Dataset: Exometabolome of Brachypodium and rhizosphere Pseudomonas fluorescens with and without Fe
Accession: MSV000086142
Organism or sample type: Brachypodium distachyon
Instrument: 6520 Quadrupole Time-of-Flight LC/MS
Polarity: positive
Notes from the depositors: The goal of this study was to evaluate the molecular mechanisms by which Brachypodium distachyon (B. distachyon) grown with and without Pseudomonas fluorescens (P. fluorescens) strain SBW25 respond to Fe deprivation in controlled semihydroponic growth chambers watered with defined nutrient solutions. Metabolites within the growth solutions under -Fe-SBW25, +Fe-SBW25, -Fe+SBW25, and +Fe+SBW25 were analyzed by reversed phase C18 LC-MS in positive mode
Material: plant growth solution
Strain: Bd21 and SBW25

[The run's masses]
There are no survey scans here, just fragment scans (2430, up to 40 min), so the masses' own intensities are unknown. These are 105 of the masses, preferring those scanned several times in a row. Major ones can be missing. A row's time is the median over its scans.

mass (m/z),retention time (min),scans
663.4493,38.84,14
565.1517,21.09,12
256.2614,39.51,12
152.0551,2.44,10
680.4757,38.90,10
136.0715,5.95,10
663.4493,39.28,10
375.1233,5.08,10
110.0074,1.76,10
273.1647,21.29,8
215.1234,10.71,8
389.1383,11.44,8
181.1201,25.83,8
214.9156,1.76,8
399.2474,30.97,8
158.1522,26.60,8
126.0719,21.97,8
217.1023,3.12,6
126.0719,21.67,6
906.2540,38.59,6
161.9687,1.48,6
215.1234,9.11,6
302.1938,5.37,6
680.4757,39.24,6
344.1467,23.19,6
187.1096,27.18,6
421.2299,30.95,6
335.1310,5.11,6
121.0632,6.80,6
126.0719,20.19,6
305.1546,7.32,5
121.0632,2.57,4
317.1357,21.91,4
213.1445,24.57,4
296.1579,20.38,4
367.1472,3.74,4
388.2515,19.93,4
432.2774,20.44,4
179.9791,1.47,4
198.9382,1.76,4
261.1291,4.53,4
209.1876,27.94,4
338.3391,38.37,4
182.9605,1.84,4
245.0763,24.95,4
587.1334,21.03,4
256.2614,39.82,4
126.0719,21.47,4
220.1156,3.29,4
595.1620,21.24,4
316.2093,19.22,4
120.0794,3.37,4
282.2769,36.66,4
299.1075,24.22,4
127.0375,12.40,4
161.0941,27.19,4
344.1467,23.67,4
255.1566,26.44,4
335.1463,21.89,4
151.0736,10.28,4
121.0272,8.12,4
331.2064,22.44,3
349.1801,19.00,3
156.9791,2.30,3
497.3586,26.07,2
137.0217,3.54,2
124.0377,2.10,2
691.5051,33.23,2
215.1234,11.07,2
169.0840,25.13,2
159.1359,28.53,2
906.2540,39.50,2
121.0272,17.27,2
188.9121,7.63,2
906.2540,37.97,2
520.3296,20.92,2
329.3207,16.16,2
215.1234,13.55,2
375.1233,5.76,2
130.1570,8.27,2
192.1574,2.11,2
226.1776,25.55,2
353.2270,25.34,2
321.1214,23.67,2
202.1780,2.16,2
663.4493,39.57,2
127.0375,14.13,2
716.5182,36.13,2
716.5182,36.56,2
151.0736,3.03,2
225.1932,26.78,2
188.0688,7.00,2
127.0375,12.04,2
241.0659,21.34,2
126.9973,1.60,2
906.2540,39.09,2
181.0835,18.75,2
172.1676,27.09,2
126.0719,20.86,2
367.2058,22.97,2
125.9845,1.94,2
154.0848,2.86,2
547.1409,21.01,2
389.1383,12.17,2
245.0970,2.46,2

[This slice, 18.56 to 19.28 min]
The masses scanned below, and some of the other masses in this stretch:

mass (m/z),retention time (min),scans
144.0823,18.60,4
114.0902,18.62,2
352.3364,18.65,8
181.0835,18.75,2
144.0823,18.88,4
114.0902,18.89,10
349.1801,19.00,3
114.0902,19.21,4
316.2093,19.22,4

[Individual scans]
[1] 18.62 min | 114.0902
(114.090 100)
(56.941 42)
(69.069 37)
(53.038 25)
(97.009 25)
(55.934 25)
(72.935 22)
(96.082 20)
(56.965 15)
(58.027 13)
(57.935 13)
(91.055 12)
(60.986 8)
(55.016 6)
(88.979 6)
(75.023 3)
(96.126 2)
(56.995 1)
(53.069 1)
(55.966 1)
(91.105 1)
Ion formula C6H12NO+; adduct and structure open.

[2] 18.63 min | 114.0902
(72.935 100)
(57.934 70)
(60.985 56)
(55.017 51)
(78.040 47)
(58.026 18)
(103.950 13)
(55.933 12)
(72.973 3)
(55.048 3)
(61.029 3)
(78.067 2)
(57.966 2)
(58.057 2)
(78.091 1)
Tentative composition C6H12NO+. A better scan would help confirm this. Much of the strong signal is not assigned to this ion.

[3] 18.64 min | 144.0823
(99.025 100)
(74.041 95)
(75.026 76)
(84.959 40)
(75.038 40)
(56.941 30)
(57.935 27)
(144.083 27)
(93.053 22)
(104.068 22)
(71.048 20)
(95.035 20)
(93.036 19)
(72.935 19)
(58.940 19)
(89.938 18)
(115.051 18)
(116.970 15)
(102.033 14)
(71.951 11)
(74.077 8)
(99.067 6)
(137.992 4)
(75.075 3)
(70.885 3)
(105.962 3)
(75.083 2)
Losses from the precursor: C2H7N to 99.025.

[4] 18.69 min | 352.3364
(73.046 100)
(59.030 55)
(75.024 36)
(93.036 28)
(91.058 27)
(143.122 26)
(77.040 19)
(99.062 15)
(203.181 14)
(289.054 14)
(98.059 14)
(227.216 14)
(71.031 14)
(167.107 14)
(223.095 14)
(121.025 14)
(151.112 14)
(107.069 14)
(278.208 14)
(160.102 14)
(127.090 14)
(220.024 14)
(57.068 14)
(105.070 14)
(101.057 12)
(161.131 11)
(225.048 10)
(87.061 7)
Small ions: 107.069 C4H11O3+, 57.068 C4H9+.

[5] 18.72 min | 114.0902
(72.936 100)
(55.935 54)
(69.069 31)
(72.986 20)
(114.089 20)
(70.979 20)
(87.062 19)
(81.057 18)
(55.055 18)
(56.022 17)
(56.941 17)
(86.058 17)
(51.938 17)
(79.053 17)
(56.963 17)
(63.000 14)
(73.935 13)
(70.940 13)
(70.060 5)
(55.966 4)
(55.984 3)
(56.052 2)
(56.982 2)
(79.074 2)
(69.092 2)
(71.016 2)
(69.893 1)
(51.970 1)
Likely formula C6H11NO ([M+H]+, ion C6H12NO+). Much of the strong signal is not assigned to this ion.

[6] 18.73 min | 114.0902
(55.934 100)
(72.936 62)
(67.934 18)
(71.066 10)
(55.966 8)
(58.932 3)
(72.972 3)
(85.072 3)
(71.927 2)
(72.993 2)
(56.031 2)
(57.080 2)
Tentative composition C6H12NO+. A better scan would help confirm this. Much of the strong signal is not assigned to this ion.

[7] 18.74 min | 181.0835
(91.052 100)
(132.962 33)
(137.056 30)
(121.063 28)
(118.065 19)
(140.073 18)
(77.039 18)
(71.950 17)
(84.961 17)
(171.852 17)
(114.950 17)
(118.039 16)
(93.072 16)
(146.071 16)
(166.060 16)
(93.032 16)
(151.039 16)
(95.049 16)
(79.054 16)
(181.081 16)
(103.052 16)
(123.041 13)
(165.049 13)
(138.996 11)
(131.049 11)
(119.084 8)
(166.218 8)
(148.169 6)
Ion formula C10H13O3+; adduct and structure open. A better scan would help confirm this. Much of the strong signal is not assigned to this ion.

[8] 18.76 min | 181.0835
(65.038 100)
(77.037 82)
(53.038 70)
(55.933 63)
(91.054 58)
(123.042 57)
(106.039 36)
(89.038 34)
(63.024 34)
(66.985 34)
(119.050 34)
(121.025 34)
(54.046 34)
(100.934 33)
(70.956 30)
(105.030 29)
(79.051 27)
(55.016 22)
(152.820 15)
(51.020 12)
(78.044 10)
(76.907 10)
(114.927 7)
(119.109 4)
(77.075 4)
Tentative composition C10H13O3+.
Peaks: m/z 123.042 C7H7O2+ (loss of C3H6O); m/z 91.054 C7H7+ (loss of C3H6O3); m/z 89.038 C7H5+ (loss of C3H8O3); m/z 77.037 C6H5+ (loss of C4H8O3); m/z 65.038 C5H5+ (loss of C5H8O3); m/z 53.038 C4H5+ (loss of C6H8O3)

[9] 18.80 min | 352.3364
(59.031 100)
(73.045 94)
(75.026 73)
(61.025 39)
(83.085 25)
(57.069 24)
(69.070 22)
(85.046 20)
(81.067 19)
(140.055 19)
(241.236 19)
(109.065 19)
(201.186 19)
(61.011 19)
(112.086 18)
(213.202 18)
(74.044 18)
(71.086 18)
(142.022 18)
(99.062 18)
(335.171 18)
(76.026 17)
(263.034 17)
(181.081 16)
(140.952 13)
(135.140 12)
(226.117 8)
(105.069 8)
Small ions: 105.069 C8H9+, 83.085 C6H11+, 69.070 C5H9+, 57.069 C4H9+.

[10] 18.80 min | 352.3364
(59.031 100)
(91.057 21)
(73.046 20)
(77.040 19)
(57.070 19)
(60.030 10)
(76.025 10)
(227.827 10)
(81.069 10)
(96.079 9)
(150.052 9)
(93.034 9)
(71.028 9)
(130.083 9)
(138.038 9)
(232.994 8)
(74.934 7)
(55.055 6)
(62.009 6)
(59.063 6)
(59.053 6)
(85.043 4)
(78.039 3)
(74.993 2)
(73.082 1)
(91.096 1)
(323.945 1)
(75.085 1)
Small ions: 96.079 C6H10N+, 81.069 C6H9+, 57.070 C4H9+.

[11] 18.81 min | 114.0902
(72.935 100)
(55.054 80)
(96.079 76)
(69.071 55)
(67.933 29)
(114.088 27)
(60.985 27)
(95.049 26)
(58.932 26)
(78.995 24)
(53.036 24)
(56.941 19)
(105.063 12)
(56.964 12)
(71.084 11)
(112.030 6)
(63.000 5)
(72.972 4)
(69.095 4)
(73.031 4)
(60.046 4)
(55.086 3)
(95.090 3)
Ion formula C6H12NO+; adduct and structure open. A better scan would help confirm this. Much of the strong signal is not assigned to this ion.

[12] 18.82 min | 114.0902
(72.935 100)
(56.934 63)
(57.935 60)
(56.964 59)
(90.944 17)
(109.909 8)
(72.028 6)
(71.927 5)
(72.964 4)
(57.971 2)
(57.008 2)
Ion formula C6H12NO+; adduct and structure open. A better scan would help confirm this. Much of the strong signal is not assigned to this ion.

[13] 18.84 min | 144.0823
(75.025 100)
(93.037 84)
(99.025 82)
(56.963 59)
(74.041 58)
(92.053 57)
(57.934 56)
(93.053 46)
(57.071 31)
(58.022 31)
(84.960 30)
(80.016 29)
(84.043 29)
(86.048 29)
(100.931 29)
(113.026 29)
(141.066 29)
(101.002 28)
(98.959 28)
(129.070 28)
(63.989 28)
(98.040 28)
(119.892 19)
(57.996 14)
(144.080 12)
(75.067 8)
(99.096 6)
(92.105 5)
Losses from the precursor: C2H7N to 99.025, C2H6O to 98.040. Small ions: 129.070 C10H9+.

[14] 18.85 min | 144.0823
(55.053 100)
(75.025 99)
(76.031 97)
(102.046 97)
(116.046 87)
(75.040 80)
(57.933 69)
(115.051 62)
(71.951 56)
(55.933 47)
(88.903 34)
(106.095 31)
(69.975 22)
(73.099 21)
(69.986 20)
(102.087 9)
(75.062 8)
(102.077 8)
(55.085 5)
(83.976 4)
Formula candidates: C7H14NS+ 0.13. Small ions: 55.053 C4H7+.

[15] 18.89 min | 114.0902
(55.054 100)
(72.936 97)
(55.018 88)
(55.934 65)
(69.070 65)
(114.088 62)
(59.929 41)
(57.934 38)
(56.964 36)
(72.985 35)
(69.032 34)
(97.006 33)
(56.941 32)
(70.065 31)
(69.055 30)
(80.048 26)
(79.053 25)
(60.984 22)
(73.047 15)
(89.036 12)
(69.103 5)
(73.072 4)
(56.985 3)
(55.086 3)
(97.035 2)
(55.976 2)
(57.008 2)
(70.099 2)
Losses from the precursor: H2O + NH3 to 79.053, CH3NO to 69.070, C2H7N to 69.032, C3H9N to 55.018. Small ions: 70.065 C4H8N+, 69.070 C5H9+, 55.054 C4H7+, 55.018 C3H3O+.

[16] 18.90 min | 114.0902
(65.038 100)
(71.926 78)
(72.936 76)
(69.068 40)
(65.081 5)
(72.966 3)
Ion formula C6H12NO+; adduct and structure open. A better scan would help confirm this. Much of the strong signal is not assigned to this ion.

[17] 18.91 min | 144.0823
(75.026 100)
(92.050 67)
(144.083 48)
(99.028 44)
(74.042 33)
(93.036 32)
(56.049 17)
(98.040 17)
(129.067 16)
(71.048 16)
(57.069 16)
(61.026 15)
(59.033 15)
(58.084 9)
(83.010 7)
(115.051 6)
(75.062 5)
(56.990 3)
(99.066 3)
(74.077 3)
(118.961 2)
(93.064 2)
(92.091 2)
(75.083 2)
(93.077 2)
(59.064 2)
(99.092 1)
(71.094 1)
Losses from the precursor: C2H6O to 98.040. Small ions: 57.069 C4H9+, 56.049 C3H6N+.

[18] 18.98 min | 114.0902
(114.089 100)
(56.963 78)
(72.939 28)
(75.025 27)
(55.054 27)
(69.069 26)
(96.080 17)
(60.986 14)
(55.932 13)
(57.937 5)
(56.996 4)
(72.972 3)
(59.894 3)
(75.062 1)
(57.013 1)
Ion formula C6H12NO+; adduct and structure open. A better scan would help confirm this.

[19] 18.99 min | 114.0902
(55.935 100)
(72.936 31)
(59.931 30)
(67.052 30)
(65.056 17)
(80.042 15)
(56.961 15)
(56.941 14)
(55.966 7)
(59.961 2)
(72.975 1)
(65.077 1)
Likely inorganic or metal-containing ion.

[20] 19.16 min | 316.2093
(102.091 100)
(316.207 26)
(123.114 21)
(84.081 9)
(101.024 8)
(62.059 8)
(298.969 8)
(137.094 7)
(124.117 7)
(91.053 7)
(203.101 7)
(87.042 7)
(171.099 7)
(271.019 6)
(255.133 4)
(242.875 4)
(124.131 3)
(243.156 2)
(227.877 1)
Likely formula C16H29NO5 ([M+H]+, ion C16H30NO5+). A better scan would help confirm this.
Peaks: m/z 316.207 C16H30NO5+ (precursor); m/z 137.094 C9H13O+ (loss of C7H17NO4); m/z 102.091 C5H12NO+; m/z 91.053 C7H7+; m/z 87.042 C4H7O2+; m/z 84.081 C5H10N+; m/z 62.059 C2H8NO+

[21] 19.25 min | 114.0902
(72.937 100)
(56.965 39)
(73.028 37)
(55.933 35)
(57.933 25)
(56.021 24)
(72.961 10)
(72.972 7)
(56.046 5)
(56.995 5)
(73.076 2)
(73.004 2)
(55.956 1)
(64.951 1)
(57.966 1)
Likely inorganic or metal-containing ion.

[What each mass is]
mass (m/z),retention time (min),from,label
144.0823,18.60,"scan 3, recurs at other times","unassigned (perhaps background, or a peak's tail)"
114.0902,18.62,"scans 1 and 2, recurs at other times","probably C6H12NO+ (perhaps background, or a peak's tail)"
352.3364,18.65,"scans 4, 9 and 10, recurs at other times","unassigned (perhaps background, or a peak's tail)"
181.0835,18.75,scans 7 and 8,probably C10H13O3+ (the spectrum may be mixed)
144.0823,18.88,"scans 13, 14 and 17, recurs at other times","unassigned (perhaps background, or a peak's tail)"
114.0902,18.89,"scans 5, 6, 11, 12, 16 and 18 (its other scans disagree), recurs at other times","probably C6H11NO [M+H]+ (the spectrum may be mixed) (perhaps background, or a peak's tail)"
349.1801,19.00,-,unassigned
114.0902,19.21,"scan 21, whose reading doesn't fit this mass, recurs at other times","unassigned (perhaps background, or a peak's tail)"
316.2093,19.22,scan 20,probably C16H29NO5 [M+H]+